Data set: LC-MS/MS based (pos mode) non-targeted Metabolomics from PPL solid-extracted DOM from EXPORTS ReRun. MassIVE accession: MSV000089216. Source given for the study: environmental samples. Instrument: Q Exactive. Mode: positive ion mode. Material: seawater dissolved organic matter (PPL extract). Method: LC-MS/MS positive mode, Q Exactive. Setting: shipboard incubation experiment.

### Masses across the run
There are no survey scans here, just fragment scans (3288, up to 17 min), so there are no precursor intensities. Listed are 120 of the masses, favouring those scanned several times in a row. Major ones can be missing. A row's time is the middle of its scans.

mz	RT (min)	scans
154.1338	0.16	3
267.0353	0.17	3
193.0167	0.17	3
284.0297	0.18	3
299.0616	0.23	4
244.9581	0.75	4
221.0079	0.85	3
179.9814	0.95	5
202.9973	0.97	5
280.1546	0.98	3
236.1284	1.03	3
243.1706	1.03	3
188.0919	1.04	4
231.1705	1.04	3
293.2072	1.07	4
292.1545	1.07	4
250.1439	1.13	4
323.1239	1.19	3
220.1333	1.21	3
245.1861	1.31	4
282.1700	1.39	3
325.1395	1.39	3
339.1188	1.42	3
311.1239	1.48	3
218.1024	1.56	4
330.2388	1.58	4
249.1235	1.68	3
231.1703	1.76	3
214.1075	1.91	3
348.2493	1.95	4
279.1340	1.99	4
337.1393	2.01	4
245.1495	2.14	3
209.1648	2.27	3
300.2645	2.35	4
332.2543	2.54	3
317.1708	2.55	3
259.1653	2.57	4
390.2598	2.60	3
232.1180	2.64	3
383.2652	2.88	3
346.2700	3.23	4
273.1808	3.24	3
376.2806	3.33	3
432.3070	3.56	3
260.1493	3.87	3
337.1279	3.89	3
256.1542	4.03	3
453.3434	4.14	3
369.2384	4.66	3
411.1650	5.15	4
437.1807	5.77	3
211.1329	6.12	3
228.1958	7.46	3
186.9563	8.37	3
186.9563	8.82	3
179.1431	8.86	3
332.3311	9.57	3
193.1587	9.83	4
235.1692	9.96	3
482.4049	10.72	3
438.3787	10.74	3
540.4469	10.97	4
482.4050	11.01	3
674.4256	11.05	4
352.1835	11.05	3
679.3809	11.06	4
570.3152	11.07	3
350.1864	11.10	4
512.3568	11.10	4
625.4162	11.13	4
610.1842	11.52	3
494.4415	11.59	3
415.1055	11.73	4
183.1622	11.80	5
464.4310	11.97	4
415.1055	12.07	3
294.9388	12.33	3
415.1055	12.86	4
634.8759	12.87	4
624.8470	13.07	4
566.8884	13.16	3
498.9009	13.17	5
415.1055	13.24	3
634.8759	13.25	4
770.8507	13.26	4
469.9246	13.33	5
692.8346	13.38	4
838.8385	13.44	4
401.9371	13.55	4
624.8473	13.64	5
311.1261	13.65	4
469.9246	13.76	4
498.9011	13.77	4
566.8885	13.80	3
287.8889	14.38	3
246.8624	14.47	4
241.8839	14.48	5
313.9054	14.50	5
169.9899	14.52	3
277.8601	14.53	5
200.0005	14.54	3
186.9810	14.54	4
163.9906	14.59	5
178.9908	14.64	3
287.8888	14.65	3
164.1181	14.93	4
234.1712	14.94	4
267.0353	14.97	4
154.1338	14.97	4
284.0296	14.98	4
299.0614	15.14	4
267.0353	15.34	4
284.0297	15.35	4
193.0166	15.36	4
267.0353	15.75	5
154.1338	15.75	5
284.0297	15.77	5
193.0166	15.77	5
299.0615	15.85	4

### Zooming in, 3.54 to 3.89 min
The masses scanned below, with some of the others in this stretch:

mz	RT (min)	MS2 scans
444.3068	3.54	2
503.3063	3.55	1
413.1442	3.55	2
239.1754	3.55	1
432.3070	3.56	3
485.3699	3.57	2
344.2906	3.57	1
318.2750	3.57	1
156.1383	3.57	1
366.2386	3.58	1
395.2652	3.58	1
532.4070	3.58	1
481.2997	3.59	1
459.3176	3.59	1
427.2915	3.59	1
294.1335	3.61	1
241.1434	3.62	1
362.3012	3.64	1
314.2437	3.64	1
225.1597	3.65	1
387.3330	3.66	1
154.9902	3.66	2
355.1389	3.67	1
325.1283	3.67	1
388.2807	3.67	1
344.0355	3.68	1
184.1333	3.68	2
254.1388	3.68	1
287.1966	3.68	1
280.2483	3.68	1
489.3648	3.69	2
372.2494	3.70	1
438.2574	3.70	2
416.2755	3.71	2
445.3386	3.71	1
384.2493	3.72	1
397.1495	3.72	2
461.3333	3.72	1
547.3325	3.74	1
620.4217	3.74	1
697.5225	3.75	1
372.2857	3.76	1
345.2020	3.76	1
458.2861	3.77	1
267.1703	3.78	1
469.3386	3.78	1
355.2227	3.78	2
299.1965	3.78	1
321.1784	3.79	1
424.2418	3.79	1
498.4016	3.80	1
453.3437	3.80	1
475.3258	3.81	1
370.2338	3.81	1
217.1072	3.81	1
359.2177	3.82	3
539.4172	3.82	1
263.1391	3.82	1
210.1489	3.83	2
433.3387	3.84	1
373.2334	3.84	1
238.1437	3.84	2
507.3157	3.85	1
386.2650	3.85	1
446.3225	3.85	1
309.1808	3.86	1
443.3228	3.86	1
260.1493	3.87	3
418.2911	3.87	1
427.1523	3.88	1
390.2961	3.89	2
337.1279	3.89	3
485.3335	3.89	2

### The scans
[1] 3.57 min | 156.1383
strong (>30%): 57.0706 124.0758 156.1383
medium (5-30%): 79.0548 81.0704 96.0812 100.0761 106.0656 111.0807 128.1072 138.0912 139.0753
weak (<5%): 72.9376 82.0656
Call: Ion C9H18NO+, likely [M+H]+ of C9H17NO; structure open.

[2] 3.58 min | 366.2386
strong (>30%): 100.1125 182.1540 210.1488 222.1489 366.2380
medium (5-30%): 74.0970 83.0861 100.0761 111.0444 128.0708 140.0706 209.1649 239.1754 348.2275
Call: The ion is C19H32N3O4+.
Assigned peaks: 74.0970 C4H12N+; 83.0861 C6H11+; 100.0761 C5H10NO+; 100.1125 C6H14N+; 111.0444 C6H7O2+; 128.0708 C6H10NO2+; 140.0706 C7H10NO2+; 182.1540 C11H20NO+; 209.1649 C12H21N2O+; 210.1488 C12H20NO2+; 222.1489 C13H20NO2+; 239.1754 C13H23N2O2+; 366.2380 precursor

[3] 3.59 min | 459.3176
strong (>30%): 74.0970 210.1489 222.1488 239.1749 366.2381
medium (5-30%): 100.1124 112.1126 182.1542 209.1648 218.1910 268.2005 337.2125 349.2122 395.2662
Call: Small ions: 112.1126 C7H14N+, 100.1124 C6H14N+, 74.0970 C4H12N+.

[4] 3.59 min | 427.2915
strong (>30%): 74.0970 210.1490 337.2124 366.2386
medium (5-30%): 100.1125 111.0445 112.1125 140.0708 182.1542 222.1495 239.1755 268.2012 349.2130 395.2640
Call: Small ions: 140.0708 C7H10NO2+, 112.1125 C7H14N+, 111.0445 C6H7O2+, 100.1125 C6H14N+, 74.0970 C4H12N+. Ranked ion formulas (unconfirmed): C21H39N4O5+ 0.40.

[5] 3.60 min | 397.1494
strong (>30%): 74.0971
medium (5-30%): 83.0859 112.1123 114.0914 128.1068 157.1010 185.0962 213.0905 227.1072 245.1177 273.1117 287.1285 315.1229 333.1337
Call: Ion C19H25O9+, likely [M+H]+ of C19H24O9; structure open.
Assigned peaks: 83.0859 C6H11+; 157.1010 C12H13+; 185.0962 C13H13O+; 227.1072 C15H15O2+; 245.1177 C15H17O3+; 287.1285 C17H19O4+; 315.1229 C18H19O5+; 333.1337 C18H21O6+

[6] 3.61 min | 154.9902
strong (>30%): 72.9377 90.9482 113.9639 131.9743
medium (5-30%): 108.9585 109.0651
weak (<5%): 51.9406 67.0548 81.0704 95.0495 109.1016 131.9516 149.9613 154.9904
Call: Reads as inorganic or metal-containing ion.

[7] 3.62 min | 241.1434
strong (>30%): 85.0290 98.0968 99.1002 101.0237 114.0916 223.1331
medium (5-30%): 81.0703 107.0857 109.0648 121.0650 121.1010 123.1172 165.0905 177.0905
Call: Ion C13H21O4+, likely [M+H]+ of C13H20O4; structure open.
Assigned peaks: 81.0703 C6H9+; 85.0290 C4H5O2+; 101.0237 C4H5O3+; 107.0857 C8H11+; 109.0648 C7H9O+; 121.0650 C8H9O+; 121.1010 C9H13+; 123.1172 C9H15+; 165.0905 C10H13O2+; 177.0905 C11H13O2+; 223.1331 C13H19O3+

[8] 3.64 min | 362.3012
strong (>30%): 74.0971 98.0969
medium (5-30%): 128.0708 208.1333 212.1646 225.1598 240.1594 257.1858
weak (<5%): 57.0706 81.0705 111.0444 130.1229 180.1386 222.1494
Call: Small ions: 128.0708 C6H10NO2+, 98.0969 C6H12N+, 74.0971 C4H12N+. Ranked ion formulas (unconfirmed): C18H40N3O4+ 0.23.

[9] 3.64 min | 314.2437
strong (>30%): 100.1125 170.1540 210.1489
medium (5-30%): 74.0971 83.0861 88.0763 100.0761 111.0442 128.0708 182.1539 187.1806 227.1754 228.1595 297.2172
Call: Ion C16H32N3O3+, likely [M+H]+ of C16H31N3O3; structure open. Class: Fatty Acyls.
Assigned peaks: 74.0971 C4H12N+; 83.0861 C6H11+; 88.0763 C4H10NO+; 100.0761 C5H10NO+; 100.1125 C6H14N+; 111.0442 C6H7O2+; 128.0708 C6H10NO2+; 170.1540 C10H20NO+; 182.1539 C11H20NO+; 187.1806 C10H23N2O+; 210.1489 C12H20NO2+; 227.1754 C12H23N2O2+; 228.1595 C12H22NO3+; 297.2172 C16H29N2O3+

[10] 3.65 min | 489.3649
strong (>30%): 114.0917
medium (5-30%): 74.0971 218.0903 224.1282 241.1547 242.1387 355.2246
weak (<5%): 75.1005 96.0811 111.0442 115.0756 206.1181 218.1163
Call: Small ions: 114.0917 C6H12NO+, 74.0971 C4H12N+. Ranked ion formulas (unconfirmed): C24H49N4O6+ 0.17.

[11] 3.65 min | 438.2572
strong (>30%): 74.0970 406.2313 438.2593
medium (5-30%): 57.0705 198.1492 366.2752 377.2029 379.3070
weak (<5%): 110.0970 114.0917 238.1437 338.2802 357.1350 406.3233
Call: Losses from the precursor: CH4O to 406.2313. Small ions: 74.0970 C4H12N+, 57.0705 C4H9+.

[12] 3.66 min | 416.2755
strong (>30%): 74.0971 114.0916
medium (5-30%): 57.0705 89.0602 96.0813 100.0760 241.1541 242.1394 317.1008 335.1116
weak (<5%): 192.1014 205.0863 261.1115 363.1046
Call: Small ions: 114.0916 C6H12NO+, 100.0760 C5H10NO+, 96.0813 C6H10N+, 89.0602 C4H9O2+, 74.0971 C4H12N+, 57.0705 C4H9+. Ranked ion formulas (unconfirmed): C20H38N3O6+ 0.39.

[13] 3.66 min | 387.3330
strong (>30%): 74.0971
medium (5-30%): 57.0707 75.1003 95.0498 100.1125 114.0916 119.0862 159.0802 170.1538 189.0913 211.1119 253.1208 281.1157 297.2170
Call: Small ions: 119.0862 C9H11+, 114.0916 C6H12NO+, 100.1125 C6H14N+, 95.0498 C6H7O+, 74.0971 C4H12N+. Ranked ion formulas (unconfirmed): C20H43N4O3+ 0.22.

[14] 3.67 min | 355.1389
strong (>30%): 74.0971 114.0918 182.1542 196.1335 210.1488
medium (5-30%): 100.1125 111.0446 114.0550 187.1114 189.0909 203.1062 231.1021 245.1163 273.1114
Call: The ion is C17H23O8+. A better scan would help confirm this. Much of the strong signal is not assigned to this ion.

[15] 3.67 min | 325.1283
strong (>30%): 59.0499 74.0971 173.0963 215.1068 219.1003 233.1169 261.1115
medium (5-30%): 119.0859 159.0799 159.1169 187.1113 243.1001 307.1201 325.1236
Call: Ion C16H21O7+, likely [M+H]+ of C16H20O7; structure open.
Assigned peaks: 59.0499 C3H7O+; 119.0859 C9H11+; 159.0799 C11H11O+; 159.1169 C12H15+; 173.0963 C12H13O+; 187.1113 C13H15O+; 215.1068 C14H15O2+; 233.1169 C14H17O3+

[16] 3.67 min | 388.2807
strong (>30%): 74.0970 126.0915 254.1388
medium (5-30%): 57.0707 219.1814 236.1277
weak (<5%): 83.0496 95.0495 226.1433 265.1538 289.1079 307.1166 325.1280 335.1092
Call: Small ions: 126.0915 C7H12NO+, 74.0970 C4H12N+. Ranked ion formulas (unconfirmed): C19H38N3O5+ 0.14.

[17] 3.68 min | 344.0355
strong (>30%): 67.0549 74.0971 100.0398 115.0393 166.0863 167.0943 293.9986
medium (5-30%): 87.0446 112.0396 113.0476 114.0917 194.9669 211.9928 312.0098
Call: Losses from the precursor: CH4O to 312.0098, C5H8O4 to 211.9928. Small ions: 115.0393 C5H7O3+, 114.0917 C6H12NO+, 112.0396 C5H6NO2+, 100.0398 C4H6NO2+, 87.0446 C4H7O2+, 74.0971 C4H12N+. Ranked ion formulas (unconfirmed): C14H15ClNO5S+ 0.25.

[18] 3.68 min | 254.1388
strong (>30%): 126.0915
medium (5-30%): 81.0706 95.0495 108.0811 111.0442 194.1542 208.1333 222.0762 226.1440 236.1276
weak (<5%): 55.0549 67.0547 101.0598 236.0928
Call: The ion is C13H20NO4+.
Assigned peaks: 55.0549 C4H7+; 81.0706 C6H9+; 95.0495 C6H7O+; 101.0598 C5H9O2+; 108.0811 C7H10N+; 111.0442 C6H7O2+; 126.0915 C7H12NO+; 208.1333 C12H18NO2+; 226.1440 C12H20NO3+

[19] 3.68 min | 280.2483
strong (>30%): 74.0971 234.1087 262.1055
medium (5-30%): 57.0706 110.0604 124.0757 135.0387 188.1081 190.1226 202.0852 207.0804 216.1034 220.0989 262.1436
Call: Small ions: 74.0971 C4H12N+.

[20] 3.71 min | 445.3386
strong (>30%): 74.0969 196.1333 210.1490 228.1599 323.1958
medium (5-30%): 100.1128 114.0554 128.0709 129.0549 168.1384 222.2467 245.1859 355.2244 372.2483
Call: Small ions: 168.1384 C10H18NO+, 129.0549 C6H9O3+, 128.0709 C6H10NO2+, 114.0554 C5H8NO2+, 100.1128 C6H14N+, 74.0969 C4H12N+.

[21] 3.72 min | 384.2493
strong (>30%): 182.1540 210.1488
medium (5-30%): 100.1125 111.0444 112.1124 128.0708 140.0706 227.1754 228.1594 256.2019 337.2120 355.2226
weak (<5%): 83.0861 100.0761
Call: Best ion formula, uncertain: C19H34N3O5+.
Assigned peaks: 100.1125 C6H14N+; 111.0444 C6H7O2+; 112.1124 C7H14N+; 128.0708 C6H10NO2+; 140.0706 C7H10NO2+; 182.1540 C11H20NO+; 210.1488 C12H20NO2+; 227.1754 C12H23N2O2+; 228.1594 C12H22NO3+; 256.2019 C13H26N3O2+; 337.2120 C18H29N2O4+; 355.2226 C18H31N2O5+

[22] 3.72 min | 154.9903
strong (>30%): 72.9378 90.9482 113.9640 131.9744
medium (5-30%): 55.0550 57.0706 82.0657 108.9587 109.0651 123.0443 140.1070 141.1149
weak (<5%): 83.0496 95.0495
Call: Reads as inorganic or metal-containing ion.

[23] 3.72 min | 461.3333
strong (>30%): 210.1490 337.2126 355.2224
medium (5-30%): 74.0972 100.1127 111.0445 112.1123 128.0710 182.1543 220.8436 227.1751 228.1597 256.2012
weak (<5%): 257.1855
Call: Best ion formula, uncertain: C22H45N4O6+. Another ion of the same compound would help confirm this.
Assigned peaks: 74.0972 C4H12N+; 100.1127 C6H14N+; 111.0445 C6H7O2+; 112.1123 C7H14N+; 128.0710 C6H10NO2+; 182.1543 C11H20NO+; 210.1490 C12H20NO2+; 227.1751 C12H23N2O2+; 228.1597 C12H22NO3+

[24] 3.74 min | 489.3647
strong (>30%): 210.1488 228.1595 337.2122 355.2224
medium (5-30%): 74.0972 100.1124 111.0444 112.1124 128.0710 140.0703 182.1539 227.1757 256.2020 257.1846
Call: Small ions: 128.0710 C6H10NO2+, 112.1124 C7H14N+, 111.0444 C6H7O2+, 100.1124 C6H14N+.

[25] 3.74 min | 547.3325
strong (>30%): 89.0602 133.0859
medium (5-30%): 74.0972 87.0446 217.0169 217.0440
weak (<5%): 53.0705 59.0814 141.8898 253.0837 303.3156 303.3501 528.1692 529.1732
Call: Tentatively dodecaethylene glycol, OCCOCCOCCOCCOCCOCCOCCOCCOCCOCCOCCOCCO (C24H50O13, [M+H]+). Class: Organooxygen compounds. A better scan would help confirm this.
Assigned peaks: 87.0446 C4H7O2+; 89.0602 C4H9O2+; 133.0859 C6H13O3+
Ranked candidates for C24H50O13 [M+H]+: dodecaethylene glycol, OCCOCCOCCOCCOCCOCCOCCOCCOCCOCCOCCOCCO (0.59); something else (0.41)

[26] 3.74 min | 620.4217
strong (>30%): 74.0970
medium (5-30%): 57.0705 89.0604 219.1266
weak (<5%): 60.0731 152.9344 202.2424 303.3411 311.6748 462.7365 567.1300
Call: Small ions: 89.0604 C4H9O2+, 74.0970 C4H12N+, 57.0705 C4H9+.

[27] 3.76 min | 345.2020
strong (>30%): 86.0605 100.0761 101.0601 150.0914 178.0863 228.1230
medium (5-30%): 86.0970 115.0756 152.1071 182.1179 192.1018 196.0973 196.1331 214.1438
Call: Ion C16H29N2O6+, likely [M+H]+ of C16H28N2O6; structure open. Class: Carboxylic acids and derivatives.
Assigned peaks: 86.0605 C4H8NO+; 86.0970 C5H12N+; 100.0761 C5H10NO+; 101.0601 C5H9O2+; 115.0756 C6H11O2+; 150.0914 C9H12NO+; 152.1071 C9H14NO+; 178.0863 C10H12NO2+; 182.1179 C10H16NO2+; 196.0973 C10H14NO3+; 196.1331 C11H18NO2+; 214.1438 C11H20NO3+; 228.1230 C11H18NO4+
Ranked candidates for C16H28N2O6 [M+H]+: O=C(O)CCCNC(=O)CCCCCCC(=O)NCCCC(=O)O (0.24); COC(=O)CCCNC(=O)CCCCC(=O)NCCCC(=O)OC (in silico) (0.05); CC(C)C(NC(=O)CCCCC(=O)NC(C(=O)O)C(C)C)C(=O)O (0.03); something else (0.68)

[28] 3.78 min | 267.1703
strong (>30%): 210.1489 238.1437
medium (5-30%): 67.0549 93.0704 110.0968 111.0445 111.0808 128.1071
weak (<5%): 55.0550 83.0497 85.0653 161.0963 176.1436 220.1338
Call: Ranked ion formulas (unconfirmed): C14H23N2O3+ 0.67. Under C14H23N2O3+: peaks explained: 238.1437 C13H20NO3+, 210.1489 C12H20NO2+, 128.1071 C7H14NO+, 111.0808 C7H11O+, 111.0445 C6H7O2+, 110.0968 C7H12N+, 93.0704 C7H9+, 67.0549 C5H7+.

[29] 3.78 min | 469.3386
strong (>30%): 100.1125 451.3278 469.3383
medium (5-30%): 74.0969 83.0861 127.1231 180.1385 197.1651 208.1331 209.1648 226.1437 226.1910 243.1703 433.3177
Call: Ion C24H45N4O5+, likely [M+H]+ of C24H44N4O5; structure open. Class: Lactams.
Assigned peaks: 74.0969 C4H12N+; 83.0861 C6H11+; 100.1125 C6H14N+; 127.1231 C7H15N2+; 180.1385 C11H18NO+; 197.1651 C11H21N2O+; 208.1331 C12H18NO2+; 209.1648 C12H21N2O+; 226.1437 C12H20NO3+; 243.1703 C12H23N2O3+; 433.3177 C24H41N4O3+; 451.3278 C24H43N4O4+; 469.3383 precursor

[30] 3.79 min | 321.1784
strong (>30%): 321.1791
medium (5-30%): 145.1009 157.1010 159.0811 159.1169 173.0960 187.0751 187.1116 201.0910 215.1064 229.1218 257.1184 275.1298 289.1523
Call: Ion C15H26N2NaO4+, likely [M+Na]+ of C15H26N2O4; structure open. Another ion of the same compound would help confirm this.
Assigned peaks: 145.1009 C11H13+; 157.1010 C12H13+; 159.0811 C11H11O+; 159.1169 C12H15+; 173.0960 C12H13O+; 187.0751 C12H11O2+; 187.1116 C13H15O+; 201.0910 C13H13O2+; 215.1064 C14H15O2+; 289.1523 C14H22N2NaO3+; 321.1791 precursor

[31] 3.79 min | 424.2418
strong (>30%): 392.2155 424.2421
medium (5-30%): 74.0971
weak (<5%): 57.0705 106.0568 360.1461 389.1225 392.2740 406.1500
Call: Losses from the precursor: CH4O to 392.2155. Small ions: 74.0971 C4H12N+. Ranked ion formulas (unconfirmed): C25H34N3OS+ 0.49.

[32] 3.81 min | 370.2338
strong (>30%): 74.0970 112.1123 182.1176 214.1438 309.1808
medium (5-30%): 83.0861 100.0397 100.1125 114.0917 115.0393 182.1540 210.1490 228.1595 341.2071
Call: Best ion formula, uncertain: C18H32N3O5+.
Assigned peaks: 74.0970 C4H12N+; 83.0861 C6H11+; 100.0397 C4H6NO2+; 100.1125 C6H14N+; 112.1123 C7H14N+; 114.0917 C6H12NO+; 115.0393 C5H7O3+; 182.1176 C10H16NO2+; 182.1540 C11H20NO+; 210.1490 C12H20NO2+; 214.1438 C11H20NO3+; 228.1595 C12H22NO3+; 309.1808 C16H25N2O4+; 341.2071 C17H29N2O5+

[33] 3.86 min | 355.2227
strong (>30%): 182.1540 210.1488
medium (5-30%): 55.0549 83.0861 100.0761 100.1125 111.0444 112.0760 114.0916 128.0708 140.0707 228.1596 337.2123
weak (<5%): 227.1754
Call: The ion is C18H31N2O5+.
Assigned peaks: 55.0549 C4H7+; 83.0861 C6H11+; 100.0761 C5H10NO+; 100.1125 C6H14N+; 111.0444 C6H7O2+; 112.0760 C6H10NO+; 114.0916 C6H12NO+; 128.0708 C6H10NO2+; 140.0707 C7H10NO2+; 182.1540 C11H20NO+; 210.1488 C12H20NO2+; 227.1754 C12H23N2O2+; 228.1596 C12H22NO3+; 337.2123 C18H29N2O4+

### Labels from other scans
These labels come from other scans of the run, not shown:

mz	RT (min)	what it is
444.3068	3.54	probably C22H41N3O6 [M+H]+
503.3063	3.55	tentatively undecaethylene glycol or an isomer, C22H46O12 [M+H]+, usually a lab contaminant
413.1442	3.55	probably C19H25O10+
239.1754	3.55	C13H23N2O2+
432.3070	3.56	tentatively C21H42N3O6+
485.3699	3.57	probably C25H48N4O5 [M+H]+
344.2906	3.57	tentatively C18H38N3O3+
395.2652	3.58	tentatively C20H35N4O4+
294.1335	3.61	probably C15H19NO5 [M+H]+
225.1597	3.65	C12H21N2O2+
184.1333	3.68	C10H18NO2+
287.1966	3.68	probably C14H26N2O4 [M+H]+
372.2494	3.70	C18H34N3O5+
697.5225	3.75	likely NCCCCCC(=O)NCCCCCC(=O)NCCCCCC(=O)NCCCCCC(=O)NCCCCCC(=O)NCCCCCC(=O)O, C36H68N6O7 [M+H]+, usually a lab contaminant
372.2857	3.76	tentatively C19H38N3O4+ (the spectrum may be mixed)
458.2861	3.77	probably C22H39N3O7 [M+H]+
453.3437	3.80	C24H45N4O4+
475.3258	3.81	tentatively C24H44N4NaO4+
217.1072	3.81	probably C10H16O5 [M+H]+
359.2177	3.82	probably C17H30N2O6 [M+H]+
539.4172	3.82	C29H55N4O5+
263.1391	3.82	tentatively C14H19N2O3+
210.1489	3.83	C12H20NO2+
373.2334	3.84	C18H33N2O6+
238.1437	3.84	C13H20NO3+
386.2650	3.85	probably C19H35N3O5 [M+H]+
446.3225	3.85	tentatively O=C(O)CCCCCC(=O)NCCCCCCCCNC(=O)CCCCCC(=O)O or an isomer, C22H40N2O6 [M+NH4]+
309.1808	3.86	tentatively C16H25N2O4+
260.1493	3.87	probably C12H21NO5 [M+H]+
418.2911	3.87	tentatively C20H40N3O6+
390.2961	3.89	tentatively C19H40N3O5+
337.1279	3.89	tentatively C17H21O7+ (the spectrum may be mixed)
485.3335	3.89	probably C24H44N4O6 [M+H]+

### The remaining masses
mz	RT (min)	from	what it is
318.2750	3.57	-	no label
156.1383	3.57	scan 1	probably C9H17NO [M+H]+
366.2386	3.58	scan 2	C19H32N3O4+
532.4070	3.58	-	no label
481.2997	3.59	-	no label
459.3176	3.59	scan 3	no label
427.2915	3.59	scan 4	no label
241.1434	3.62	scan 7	probably C13H20O4 [M+H]+
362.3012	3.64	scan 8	no label
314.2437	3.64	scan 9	probably C16H31N3O3 [M+H]+
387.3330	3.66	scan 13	no label
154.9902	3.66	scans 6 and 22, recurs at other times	probably an inorganic or metal-containing ion (perhaps background, or a peak's tail)
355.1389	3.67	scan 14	probably C17H23O8+ (the spectrum may be mixed)
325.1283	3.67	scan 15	probably C16H20O7 [M+H]+
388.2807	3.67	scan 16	no label
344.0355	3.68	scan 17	no label
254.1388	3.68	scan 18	C13H20NO4+
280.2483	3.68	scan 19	no label
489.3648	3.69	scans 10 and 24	no label
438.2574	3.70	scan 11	no label
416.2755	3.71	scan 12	no label
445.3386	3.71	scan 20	no label
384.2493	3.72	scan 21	tentatively C19H34N3O5+
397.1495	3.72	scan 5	probably C19H24O9 [M+H]+
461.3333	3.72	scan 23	tentatively C22H45N4O6+
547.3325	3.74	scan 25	tentatively dodecaethylene glycol, C24H50O13 [M+H]+, usually a lab contaminant
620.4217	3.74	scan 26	no label
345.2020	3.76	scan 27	probably C16H28N2O6 [M+H]+
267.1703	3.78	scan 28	no label
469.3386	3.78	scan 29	probably C24H44N4O5 [M+H]+
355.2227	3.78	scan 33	C18H31N2O5+
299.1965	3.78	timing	probably [M+H]+ of the molecule that gives 321.1784 (C15H26N2O4)
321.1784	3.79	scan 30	probably C15H26N2O4 [M+Na]+
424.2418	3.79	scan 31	no label
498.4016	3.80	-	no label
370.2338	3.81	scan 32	tentatively C18H32N3O5+
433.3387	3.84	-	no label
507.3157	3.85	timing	probably [M+Na]+ of the molecule that gives 485.3335 (C24H44N4O6)
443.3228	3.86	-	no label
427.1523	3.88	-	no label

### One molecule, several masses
- At 3.79 min, 2 masses probably come from one molecule, C15H26N2O4: 321.1784 [M+Na]+ and 299.1965 [M+H]+.
- At 3.89 min, 2 masses probably come from one molecule, C24H44N4O6: 485.3335 [M+H]+ and 507.3157 [M+Na]+.